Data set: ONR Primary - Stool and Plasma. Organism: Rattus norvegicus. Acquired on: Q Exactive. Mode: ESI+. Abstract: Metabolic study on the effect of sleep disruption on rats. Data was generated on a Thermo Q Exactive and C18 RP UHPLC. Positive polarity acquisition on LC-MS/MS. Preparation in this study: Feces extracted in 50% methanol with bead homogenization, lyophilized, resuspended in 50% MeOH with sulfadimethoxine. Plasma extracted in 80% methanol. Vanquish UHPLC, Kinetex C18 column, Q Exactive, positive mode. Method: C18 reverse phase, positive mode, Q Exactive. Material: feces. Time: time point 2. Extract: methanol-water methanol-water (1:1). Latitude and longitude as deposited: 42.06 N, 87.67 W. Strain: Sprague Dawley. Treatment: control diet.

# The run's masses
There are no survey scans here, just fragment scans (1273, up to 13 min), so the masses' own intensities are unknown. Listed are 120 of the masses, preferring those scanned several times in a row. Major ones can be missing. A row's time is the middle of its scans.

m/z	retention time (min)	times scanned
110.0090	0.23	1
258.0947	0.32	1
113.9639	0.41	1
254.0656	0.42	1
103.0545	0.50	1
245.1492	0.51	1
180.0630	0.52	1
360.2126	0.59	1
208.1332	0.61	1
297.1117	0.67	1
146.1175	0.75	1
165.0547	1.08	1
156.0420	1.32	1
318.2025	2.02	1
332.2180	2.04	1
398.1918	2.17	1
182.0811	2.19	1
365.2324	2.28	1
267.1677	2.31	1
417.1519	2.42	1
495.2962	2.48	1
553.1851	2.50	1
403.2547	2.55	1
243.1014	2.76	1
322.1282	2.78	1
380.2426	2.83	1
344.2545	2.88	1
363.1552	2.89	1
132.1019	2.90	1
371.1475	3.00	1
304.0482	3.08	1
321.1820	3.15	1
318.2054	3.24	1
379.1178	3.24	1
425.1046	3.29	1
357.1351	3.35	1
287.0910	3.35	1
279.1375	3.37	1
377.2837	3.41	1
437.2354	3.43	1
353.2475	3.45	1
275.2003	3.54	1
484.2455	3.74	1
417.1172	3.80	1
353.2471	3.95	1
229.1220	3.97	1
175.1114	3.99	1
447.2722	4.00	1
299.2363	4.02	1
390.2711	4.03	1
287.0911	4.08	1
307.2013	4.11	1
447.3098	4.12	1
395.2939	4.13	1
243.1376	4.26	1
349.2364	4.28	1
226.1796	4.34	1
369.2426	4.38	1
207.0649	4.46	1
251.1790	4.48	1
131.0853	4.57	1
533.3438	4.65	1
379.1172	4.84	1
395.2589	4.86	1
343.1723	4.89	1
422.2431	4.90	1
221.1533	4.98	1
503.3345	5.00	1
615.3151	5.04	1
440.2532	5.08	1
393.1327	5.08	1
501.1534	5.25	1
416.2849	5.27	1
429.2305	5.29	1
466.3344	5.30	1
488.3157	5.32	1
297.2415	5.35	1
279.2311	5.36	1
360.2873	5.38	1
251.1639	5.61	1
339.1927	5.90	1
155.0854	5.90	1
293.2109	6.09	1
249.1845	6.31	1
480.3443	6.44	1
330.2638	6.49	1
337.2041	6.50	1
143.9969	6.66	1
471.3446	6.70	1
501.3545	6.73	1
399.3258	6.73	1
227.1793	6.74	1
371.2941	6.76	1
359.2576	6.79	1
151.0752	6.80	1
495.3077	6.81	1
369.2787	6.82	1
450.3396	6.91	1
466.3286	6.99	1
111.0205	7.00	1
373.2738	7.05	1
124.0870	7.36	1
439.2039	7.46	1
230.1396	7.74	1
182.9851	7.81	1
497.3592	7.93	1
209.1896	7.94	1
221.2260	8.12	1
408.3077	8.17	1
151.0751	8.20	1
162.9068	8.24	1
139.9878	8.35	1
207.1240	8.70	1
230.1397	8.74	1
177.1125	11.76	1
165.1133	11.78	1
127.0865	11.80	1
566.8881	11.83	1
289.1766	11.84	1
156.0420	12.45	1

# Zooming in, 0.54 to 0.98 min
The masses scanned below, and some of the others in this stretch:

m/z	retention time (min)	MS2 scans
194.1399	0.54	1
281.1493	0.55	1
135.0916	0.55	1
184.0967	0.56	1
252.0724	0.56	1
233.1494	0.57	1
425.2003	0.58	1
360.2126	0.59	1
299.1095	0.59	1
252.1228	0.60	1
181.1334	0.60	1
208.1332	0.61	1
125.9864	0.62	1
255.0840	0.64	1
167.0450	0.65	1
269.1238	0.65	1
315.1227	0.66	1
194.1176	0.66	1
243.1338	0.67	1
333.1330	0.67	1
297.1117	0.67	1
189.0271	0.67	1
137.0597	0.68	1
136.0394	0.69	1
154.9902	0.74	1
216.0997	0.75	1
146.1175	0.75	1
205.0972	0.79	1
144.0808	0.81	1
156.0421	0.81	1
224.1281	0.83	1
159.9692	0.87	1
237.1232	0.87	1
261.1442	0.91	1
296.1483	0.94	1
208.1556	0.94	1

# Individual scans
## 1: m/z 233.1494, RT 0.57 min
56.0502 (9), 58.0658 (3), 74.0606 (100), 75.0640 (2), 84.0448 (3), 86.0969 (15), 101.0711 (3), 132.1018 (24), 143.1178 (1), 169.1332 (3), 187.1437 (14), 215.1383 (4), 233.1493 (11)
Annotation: Ion C10H21N2O4+, likely [M+H]+ of C10H20N2O4; structure open.
Annotated peaks: 56.0502 C3H6N+ (C7H15NO4 lost); 74.0606 C3H8NO+ (C7H13NO3 lost); 86.0969 C5H12N+ (C5H9NO4 lost); 132.1018 C6H14NO2+ (C4H7NO2 lost); 187.1437 C9H19N2O2+ (CH2O2 lost); 215.1383 C10H19N2O3+ (H2O lost); 233.1493 C10H21N2O4+ (precursor)

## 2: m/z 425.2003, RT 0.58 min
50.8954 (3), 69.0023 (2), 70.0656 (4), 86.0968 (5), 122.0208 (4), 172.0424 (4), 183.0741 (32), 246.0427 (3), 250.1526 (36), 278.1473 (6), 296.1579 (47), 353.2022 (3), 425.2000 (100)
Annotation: Ion C17H30N4NaO7+, likely [M+Na]+ of C17H30N4O7; structure open.
Annotated peaks: 70.0656 C4H8N+; 86.0968 C5H12N+; 122.0208 C4H5NNaO2+; 183.0741 C6H12N2NaO3+; 250.1526 C11H21N3NaO2+ (C6H9NO5 lost); 278.1473 C12H21N3NaO3+ (C5H9NO4 lost); 296.1579 C12H23N3NaO4+ (C5H7NO3 lost); 353.2022 C13H29N4O7+ (C4HNa lost); 425.2000 C17H30N4NaO7+ (precursor)

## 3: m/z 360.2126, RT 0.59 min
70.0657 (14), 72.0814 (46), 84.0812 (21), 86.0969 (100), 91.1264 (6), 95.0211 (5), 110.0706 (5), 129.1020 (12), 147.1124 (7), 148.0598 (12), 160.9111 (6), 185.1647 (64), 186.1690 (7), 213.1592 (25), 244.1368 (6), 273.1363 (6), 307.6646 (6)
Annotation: Ion C16H30N3O6+, likely [M+H]+ of C16H29N3O6; structure open.
Annotated peaks: 70.0657 C4H8N+; 72.0814 C4H10N+; 84.0812 C5H10N+; 86.0969 C5H12N+; 110.0706 C5H8N3+; 129.1020 C6H13N2O+; 147.1124 C6H15N2O2+; 148.0598 C5H10NO4+; 185.1647 C10H21N2O+ (C6H9NO5 lost); 213.1592 C11H21N2O2+ (C5H9NO4 lost)
Chance of each structure for C16H29N3O6 [M+H]+: Val-Ile-Glu, CCC(C)C(NC(=O)C(N)C(C)C)C(=O)NC(CCC(=O)O)C(=O)O 6%; Leu-Val-Glu, CC(C)CC(N)C(=O)NC(C(=O)NC(CCC(=O)O)C(=O)O)C(C)C 4%; Ile-Val-Glu, CCC(C)C(N)C(=O)NC(C(=O)NC(CCC(=O)O)C(=O)O)C(C)C 4%; not listed 86%

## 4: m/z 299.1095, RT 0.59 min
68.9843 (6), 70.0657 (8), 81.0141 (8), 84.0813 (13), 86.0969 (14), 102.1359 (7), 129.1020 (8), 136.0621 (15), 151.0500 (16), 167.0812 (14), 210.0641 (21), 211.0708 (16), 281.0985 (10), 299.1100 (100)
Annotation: C10H15N6O5+ fits the precursor's mass; [M+H]+ of C10H14N6O5. Structure not assigned.
Annotated peaks: 70.0657 C4H8N+; 84.0813 C5H10N+; 86.0969 C5H12N+; 129.1020 C6H13N2O+ (C4H2N4O4 lost); 136.0621 C5H6N5+ (C5H9NO5 lost); 151.0500 C7H7N2O2+ (C3H8N4O3 lost); 167.0812 C8H11N2O2+ (C2H4N4O3 lost); 281.0985 C10H13N6O4+ (H2O lost); 299.1100 C10H15N6O5+ (precursor)

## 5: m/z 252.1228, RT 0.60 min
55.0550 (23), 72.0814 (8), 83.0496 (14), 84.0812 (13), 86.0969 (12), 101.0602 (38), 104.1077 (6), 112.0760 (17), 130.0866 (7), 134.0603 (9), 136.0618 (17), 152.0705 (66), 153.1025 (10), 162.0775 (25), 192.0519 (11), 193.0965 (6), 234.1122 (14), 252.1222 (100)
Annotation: The ion is C13H18NO4+.
Annotated peaks: 55.0550 C4H7+ (C9H11NO4 lost); 72.0814 C4H10N+ (C9H8O4 lost); 83.0496 C5H7O+ (C8H11NO3 lost); 84.0812 C5H10N+ (C8H8O4 lost); 86.0969 C5H12N+ (C8H6O4 lost); 101.0602 C5H9O2+ (C8H9NO2 lost); 104.1077 C5H14NO+ (C8H4O3 lost); 112.0760 C6H10NO+ (C7H8O3 lost); 130.0866 C6H12NO2+ (C7H6O2 lost); 134.0603 C8H8NO+ (C5H10O3 lost); 152.0705 C8H10NO2+ (C5H8O2 lost); 234.1122 C13H16NO3+ (H2O lost); 252.1222 C13H18NO4+ (precursor)

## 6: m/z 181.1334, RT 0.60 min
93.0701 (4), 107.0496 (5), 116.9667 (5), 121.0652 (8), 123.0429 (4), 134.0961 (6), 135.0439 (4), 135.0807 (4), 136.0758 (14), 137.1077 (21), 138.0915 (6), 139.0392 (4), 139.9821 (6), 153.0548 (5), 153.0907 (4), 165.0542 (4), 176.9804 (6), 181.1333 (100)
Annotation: The ion is C10H17N2O+.
Annotated peaks: 93.0701 C7H9+ (C3H8N2O lost); 107.0496 C7H7O+ (C3H10N2 lost); 121.0652 C8H9O+ (C2H8N2 lost); 134.0961 C9H12N+ (CH5NO lost); 135.0807 C9H11O+ (CH6N2 lost); 136.0758 C8H10NO+ (C2H7N lost); 137.1077 C8H13N2+ (C2H4O lost); 138.0915 C8H12NO+ (C2H5N lost); 181.1333 C10H17N2O+ (precursor)

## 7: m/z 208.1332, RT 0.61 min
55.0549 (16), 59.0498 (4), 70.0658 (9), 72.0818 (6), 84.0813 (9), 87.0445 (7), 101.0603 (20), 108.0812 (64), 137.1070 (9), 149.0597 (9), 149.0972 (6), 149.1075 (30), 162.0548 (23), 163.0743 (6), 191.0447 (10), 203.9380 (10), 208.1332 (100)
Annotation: The ion is C12H18NO2+.
Annotated peaks: 55.0549 C4H7+ (C8H11NO2 lost); 59.0498 C3H7O+ (C9H11NO lost); 70.0658 C4H8N+ (C8H10O2 lost); 72.0818 C4H10N+ (C8H8O2 lost); 84.0813 C5H10N+ (C7H8O2 lost); 87.0445 C4H7O2+ (C8H11N lost); 101.0603 C5H9O2+ (C7H9N lost); 108.0812 C7H10N+ (C5H8O2 lost); 149.0597 C9H9O2+ (C3H9N lost); 149.0972 C10H13O+ (C2H5NO lost); 208.1332 C12H18NO2+ (precursor)

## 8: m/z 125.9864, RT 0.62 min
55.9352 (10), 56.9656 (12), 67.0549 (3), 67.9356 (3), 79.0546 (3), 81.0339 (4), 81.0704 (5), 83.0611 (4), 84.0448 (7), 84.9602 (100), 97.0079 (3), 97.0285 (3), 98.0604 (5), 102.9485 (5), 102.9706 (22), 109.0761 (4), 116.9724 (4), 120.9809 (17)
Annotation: Reads as calcium adduct ion (CaC3H4NO2+).

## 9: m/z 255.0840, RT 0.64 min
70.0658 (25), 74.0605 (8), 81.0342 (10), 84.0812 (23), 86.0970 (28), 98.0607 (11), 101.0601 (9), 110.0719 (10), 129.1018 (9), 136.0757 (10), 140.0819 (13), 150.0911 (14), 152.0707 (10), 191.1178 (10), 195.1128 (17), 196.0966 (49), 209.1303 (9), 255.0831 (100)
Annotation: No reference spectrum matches. No confident formula. By mass alone: 152.0707 C8H10NO2+, 150.0911 C9H12NO+, 140.0819 C6H10N3O+, 136.0757 C8H10NO+, 101.0601 C5H9O2+, 98.0607 C5H8NO+, 84.0812 C5H10N+, 81.0342 C5H5O+, 74.0605 C3H8NO+. Often a marker: 136.0757 (tyrosine immonium), 84.0812 (lysine or pipecolate immonium); isomers are possible.

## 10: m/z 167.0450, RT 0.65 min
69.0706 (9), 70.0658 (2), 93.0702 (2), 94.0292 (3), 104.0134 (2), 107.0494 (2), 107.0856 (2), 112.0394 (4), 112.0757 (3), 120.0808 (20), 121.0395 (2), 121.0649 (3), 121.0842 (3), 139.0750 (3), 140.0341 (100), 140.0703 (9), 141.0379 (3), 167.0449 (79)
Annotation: Ion C7H7N2O3+, likely [M+H]+ of C7H6N2O3; structure open. Class: Pyridines and derivatives.
Annotated peaks: 112.0394 C5H6NO2+ (C2HNO lost); 140.0341 C6H6NO3+ (HCN lost); 167.0449 C7H7N2O3+ (precursor)

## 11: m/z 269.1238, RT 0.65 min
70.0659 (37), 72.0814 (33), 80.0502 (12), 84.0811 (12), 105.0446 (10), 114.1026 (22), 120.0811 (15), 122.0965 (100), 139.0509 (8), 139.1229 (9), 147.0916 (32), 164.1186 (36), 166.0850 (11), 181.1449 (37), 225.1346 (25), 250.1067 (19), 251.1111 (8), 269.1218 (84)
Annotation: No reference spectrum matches. No confident formula. Mass differences fit CO2 to 225.1346. By mass alone: 164.1186 C9H14N3+, 139.1229 C8H15N2+, 139.0509 C6H7N2O2+, 114.1026 C5H12N3+, 105.0446 C6H5N2+, 84.0811 C5H10N+, 72.0814 C4H10N+.

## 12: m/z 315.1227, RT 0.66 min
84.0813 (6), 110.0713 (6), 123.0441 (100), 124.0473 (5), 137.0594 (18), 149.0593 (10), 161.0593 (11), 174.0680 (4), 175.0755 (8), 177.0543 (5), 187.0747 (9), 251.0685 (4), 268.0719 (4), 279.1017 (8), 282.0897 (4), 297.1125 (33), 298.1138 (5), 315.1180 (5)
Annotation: Ion C18H19O5+, likely [M+H]+ of C18H18O5; structure open.
Annotated peaks: 123.0441 C7H7O2+ (C11H12O3 lost); 137.0594 C8H9O2+ (C10H10O3 lost); 149.0593 C9H9O2+ (C9H10O3 lost); 161.0593 C10H9O2+ (C8H10O3 lost); 175.0755 C11H11O2+ (C7H8O3 lost); 177.0543 C10H9O3+ (C8H10O2 lost); 187.0747 C12H11O2+ (C6H8O3 lost); 279.1017 C18H15O3+ (2 H2O lost); 297.1125 C18H17O4+ (H2O lost)

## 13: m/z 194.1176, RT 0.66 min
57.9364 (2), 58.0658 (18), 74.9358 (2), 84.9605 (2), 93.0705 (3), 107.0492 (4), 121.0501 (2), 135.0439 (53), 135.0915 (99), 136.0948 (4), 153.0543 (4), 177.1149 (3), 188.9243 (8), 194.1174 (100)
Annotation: Best ion formula, uncertain: C11H16NO2+.

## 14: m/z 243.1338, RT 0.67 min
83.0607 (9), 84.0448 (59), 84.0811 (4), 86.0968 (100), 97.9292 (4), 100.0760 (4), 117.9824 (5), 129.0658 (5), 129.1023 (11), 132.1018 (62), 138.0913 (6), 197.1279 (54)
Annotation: The ion is C11H19N2O4+. Class: Carboxylic acids and derivatives.
Annotated peaks: 83.0607 C4H7N2+ (C7H12O4 lost); 84.0448 C4H6NO+ (C7H13NO3 lost); 84.0811 C5H10N+ (C6H9NO4 lost); 86.0968 C5H12N+ (C6H7NO4 lost); 100.0760 C5H10NO+ (C6H9NO3 lost); 129.0658 C5H9N2O2+ (C6H10O2 lost); 129.1023 C6H13N2O+ (C5H6O3 lost); 132.1018 C6H14NO2+ (C5H5NO2 lost); 138.0913 C8H12NO+ (C3H7NO3 lost); 197.1279 C10H17N2O2+ (CH2O2 lost)

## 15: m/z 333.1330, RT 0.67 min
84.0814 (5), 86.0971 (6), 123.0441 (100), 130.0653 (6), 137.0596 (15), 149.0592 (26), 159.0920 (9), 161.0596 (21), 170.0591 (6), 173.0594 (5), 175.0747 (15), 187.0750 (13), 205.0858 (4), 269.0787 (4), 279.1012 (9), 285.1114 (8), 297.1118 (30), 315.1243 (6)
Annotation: Ion C18H21O6+, likely [M+H]+ of C18H20O6; structure open.
Annotated peaks: 123.0441 C7H7O2+; 137.0596 C8H9O2+ (C10H12O4 lost); 149.0592 C9H9O2+ (C9H12O4 lost); 161.0596 C10H9O2+ (C8H12O4 lost); 173.0594 C11H9O2+ (C7H12O4 lost); 175.0747 C11H11O2+ (C7H10O4 lost); 187.0750 C12H11O2+ (C6H10O4 lost); 205.0858 C12H13O3+ (C6H8O3 lost); 279.1012 C18H15O3+ (3 H2O lost); 285.1114 C17H17O4+ (CH4O2 lost); 297.1118 C18H17O4+ (2 H2O lost)
Chance of each structure for C18H20O6 [M+H]+: OCC1C(Cc2ccc(O)c(O)c2)COC1c1ccc(O)c(O)c1 (in silico) 9%; OCC(=Cc1ccc(O)c(O)c1)C(CO)Cc1ccc(O)c(O)c1 6%; not listed 85%

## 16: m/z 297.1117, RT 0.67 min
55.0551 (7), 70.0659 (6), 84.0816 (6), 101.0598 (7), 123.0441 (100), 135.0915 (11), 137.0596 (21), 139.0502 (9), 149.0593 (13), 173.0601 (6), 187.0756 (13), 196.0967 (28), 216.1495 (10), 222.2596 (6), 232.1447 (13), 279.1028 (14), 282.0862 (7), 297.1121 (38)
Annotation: Appears at about the same time as scan 12, and together they fit one molecule, C18H18O5, as [M+H]+ there and [M+H-H2O]+ here. So this ion is probably C18H17O4+.
Annotated peaks: 55.0551 C4H7+; 101.0598 C5H9O2+ (C13H8O2 lost); 123.0441 C7H7O2+ (C11H10O2 lost); 137.0596 C8H9O2+ (C10H8O2 lost); 149.0593 C9H9O2+ (C9H8O2 lost); 173.0601 C11H9O2+ (C7H8O2 lost); 187.0756 C12H11O2+ (C6H6O2 lost); 279.1028 C18H15O3+ (H2O lost); 297.1121 C18H17O4+ (precursor)
Chance of each structure for C18H16O4 [M+H]+: 5,6,6a,7-tetrahydrobenzo[a]anthracene-3,4,9,10-tetrol, Oc1cc2c(cc1O)CC1CCc3c(ccc(O)c3O)C1=C2 40%; 5,6,11,12-tetrahydrotetracene-1,4,7,10-tetrol, Oc1ccc(O)c2c1CC1=C(C2)Cc2c(O)ccc(O)c2C1 5%; not listed 55%

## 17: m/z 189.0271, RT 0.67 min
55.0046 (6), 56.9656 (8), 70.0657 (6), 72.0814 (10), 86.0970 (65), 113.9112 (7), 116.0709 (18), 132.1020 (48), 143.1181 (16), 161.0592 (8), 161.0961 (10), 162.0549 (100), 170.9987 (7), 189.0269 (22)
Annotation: Comes out with scan 10, and the two masses fit one molecule, C7H6N2O3, as [M+H]+ there and [M+Na]+ here. The ion is then C7H6N2NaO3+.

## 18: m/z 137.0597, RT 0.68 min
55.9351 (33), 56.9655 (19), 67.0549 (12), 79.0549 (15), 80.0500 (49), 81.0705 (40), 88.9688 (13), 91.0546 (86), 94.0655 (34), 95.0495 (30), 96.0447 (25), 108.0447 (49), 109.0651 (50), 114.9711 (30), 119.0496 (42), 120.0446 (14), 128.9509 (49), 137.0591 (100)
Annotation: Ion C8H9O2+, likely [M+H]+ of C8H8O2; structure open.

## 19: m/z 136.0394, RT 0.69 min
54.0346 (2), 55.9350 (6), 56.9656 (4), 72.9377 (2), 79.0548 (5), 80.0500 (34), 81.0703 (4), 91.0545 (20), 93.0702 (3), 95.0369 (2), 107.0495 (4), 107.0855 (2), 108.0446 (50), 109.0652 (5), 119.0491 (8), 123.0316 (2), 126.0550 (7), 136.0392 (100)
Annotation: [M+H-H2O]+ of C7H7NO3; best candidate, uncertain: 5-Aminosalicylic acid, Nc1ccc(O)c(C(=O)O)c1.
Annotated peaks: 80.0500 C5H6N+ (C2O2 lost); 108.0446 C6H6NO+ (CO lost); 136.0392 C7H6NO2+ (precursor)
Chance of each structure for C7H7NO3 [M+H-H2O]+: 5-Aminosalicylic acid, Nc1ccc(O)c(C(=O)O)c1 64%; 3-Hydroxyanthranilic acid, Nc1c(O)cccc1C(=O)O 6%; 3-aminosalicylic acid, Nc1cccc(C(=O)O)c1O 4%; not listed 26%

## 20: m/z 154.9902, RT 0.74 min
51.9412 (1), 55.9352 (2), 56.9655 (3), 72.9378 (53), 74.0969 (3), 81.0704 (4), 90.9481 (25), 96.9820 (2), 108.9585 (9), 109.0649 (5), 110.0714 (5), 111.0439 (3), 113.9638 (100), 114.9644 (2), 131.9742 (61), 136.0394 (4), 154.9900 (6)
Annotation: Likely inorganic or metal-containing ion.

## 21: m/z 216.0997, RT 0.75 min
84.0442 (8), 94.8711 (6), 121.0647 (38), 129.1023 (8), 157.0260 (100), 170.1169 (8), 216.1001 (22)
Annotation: Best ion formula, uncertain: C11H15NNaO2+. This scan alone may not settle the call.
Annotated peaks: 84.0442 C4H6NO+ (C7H9NaO lost); 121.0647 C8H9O+ (C3H6NNaO lost); 157.0260 C8H6NaO2+ (C3H9N lost); 216.1001 C11H15NNaO2+ (precursor)

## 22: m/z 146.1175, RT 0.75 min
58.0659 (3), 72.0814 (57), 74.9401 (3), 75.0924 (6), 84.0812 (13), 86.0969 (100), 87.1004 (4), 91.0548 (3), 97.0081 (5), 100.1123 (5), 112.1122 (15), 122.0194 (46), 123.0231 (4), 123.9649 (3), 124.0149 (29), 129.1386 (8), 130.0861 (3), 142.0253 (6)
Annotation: The ion is C7H16NO2+. Class: Carboxylic acids and derivatives.
Annotated peaks: 72.0814 C4H10N+ (C3H6O2 lost); 84.0812 C5H10N+ (C2H6O2 lost); 86.0969 C5H12N+ (C2H4O2 lost); 100.1123 C6H14N+ (CH2O2 lost)

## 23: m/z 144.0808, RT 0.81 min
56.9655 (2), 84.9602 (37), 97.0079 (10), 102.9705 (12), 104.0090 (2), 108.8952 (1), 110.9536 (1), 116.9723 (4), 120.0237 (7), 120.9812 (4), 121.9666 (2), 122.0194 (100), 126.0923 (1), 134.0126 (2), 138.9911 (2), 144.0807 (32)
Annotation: Best ion formula, uncertain: C10H10N+. May be an in-source fragment. Some main peaks are unassigned, so the spectrum may be mixed.

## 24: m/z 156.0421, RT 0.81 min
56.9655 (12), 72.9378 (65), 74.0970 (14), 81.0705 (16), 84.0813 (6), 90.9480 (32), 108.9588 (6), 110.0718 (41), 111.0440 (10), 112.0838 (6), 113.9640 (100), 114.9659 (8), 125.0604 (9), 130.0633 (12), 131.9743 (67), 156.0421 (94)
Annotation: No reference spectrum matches. No confident formula. By mass alone: 111.0440 C6H7O2+.

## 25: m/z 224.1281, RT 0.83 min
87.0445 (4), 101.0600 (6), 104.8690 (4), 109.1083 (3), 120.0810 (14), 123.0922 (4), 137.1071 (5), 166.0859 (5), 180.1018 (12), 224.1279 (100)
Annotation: Best ion formula, uncertain: C12H18NO3+.
Annotated peaks: 87.0445 C4H7O2+ (C8H11NO lost); 101.0600 C5H9O2+ (C7H9NO lost); 120.0810 C8H10N+ (C4H8O3 lost); 166.0859 C9H12NO2+ (C3H6O lost); 180.1018 C10H14NO2+ (C2H4O lost); 224.1279 C12H18NO3+ (precursor)

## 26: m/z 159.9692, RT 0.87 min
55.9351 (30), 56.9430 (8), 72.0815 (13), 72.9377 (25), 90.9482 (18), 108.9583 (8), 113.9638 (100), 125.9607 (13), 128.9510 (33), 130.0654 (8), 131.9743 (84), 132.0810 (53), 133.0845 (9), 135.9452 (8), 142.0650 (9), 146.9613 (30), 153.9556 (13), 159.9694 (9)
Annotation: Likely inorganic or metal-containing ion.

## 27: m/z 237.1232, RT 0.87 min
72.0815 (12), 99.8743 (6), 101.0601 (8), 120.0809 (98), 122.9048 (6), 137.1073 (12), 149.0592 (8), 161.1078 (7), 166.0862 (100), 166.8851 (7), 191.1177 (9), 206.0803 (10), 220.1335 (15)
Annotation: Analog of Glycyl-L-phenylalanine (NCC(=O)NC(Cc1ccccc1)C(=O)O); mass difference +14.0157, +CH2. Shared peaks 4, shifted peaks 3. Likely C12H16N2O3, observed as [M+H]+. The link is tentative.
Annotated peaks: 72.0815 C4H10N+ (C8H7NO3 lost); 101.0601 C5H9O2+ (C7H8N2O lost); 120.0809 C8H10N+ (C4H7NO3 lost); 149.0592 C9H9O2+ (C3H8N2O lost); 166.0862 C9H12NO2+ (C3H5NO lost); 191.1177 C11H15N2O+ (CH2O2 lost)

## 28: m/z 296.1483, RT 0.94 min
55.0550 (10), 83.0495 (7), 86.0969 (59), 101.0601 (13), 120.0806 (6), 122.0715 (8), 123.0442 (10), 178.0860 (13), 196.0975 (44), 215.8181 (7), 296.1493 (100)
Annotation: Best ion formula, uncertain: C15H22NO5+.
Annotated peaks: 55.0550 C4H7+; 83.0495 C5H7O+; 86.0969 C5H12N+; 101.0601 C5H9O2+ (C10H13NO3 lost); 120.0806 C8H10N+ (C7H12O5 lost); 123.0442 C7H7O2+ (C8H15NO3 lost); 178.0860 C10H12NO2+ (C5H10O3 lost); 196.0975 C10H14NO3+ (C5H8O2 lost); 296.1493 C15H22NO5+ (precursor)

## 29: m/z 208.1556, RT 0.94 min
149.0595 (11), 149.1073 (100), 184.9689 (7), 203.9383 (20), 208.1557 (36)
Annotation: Ion C10H18N5+, likely [M+H]+ of C10H17N5; structure open.
Annotated peaks: 149.1073 C9H13N2+ (CH5N3 lost); 208.1557 C10H18N5+ (precursor)
Chance of each structure for C10H17N5 [M+H]+: 2-[4-(pyridin-2-ylamino)butyl]guanidine, NC(N)=NCCCCNc1ccccn1 16%; Cc1cc(N)nc(CCCN=C(N)N)c1 (in silico) 3%; not listed 81%

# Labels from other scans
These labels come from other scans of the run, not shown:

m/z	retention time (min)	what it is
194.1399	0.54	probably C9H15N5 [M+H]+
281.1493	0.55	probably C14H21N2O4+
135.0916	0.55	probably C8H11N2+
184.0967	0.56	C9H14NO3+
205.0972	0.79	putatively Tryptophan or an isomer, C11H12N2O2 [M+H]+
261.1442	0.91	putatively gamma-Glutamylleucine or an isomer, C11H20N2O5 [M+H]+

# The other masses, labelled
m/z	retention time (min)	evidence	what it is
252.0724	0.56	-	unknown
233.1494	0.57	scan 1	probably C10H20N2O4 [M+H]+
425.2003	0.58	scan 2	probably C17H30N4O7 [M+Na]+
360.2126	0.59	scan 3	probably C16H29N3O6 [M+H]+
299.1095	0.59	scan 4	probably C10H14N6O5 [M+H]+
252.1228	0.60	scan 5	C13H18NO4+
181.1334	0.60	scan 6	C10H17N2O+
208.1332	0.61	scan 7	C12H18NO2+
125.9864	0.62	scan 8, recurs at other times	probably a calcium adduct ion (perhaps background, or a peak's tail)
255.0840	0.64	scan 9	unknown
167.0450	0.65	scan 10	probably C7H6N2O3 [M+H]+
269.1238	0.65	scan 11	unknown
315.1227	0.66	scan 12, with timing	probably [M+H-H2O]+ of the molecule that gives 333.1330 (C18H20O6)
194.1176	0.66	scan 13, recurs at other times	tentatively C11H16NO2+ (perhaps background, or a peak's tail)
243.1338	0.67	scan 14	C11H19N2O4+
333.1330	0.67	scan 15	probably C18H20O6 [M+H]+
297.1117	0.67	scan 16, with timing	probably [M+H-2H2O]+ of the molecule that gives 333.1330 (C18H20O6)
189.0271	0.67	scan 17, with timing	probably [M+Na]+ of the molecule that gives 167.0450 (C7H6N2O3)
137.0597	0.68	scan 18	probably C8H8O2 [M+H]+
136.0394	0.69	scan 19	tentatively 5-Aminosalicylic acid, C7H7NO3 [M+H-H2O]+
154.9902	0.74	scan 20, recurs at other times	probably an inorganic or metal-containing ion (perhaps background, or a peak's tail)
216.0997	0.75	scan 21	tentatively C11H15NNaO2+
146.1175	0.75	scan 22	C7H16NO2+
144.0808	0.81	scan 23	tentatively C10H10N+ (the spectrum may be mixed)
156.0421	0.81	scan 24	unknown
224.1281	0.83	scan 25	tentatively C12H18NO3+
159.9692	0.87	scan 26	probably an inorganic or metal-containing ion
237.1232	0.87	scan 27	probably C12H16N2O3 [M+H]+
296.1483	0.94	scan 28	tentatively C15H22NO5+
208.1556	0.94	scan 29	probably C10H17N5 [M+H]+

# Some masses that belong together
- At 0.65 min, 2 masses probably come from one molecule, C7H6N2O3: 167.0450 [M+H]+ and 189.0271 [M+Na]+.
- At 0.67 min, 3 masses probably come from one molecule, C18H20O6: 333.1330 [M+H]+, 315.1227 [M+H-H2O]+ and 297.1117 [M+H-2H2O]+.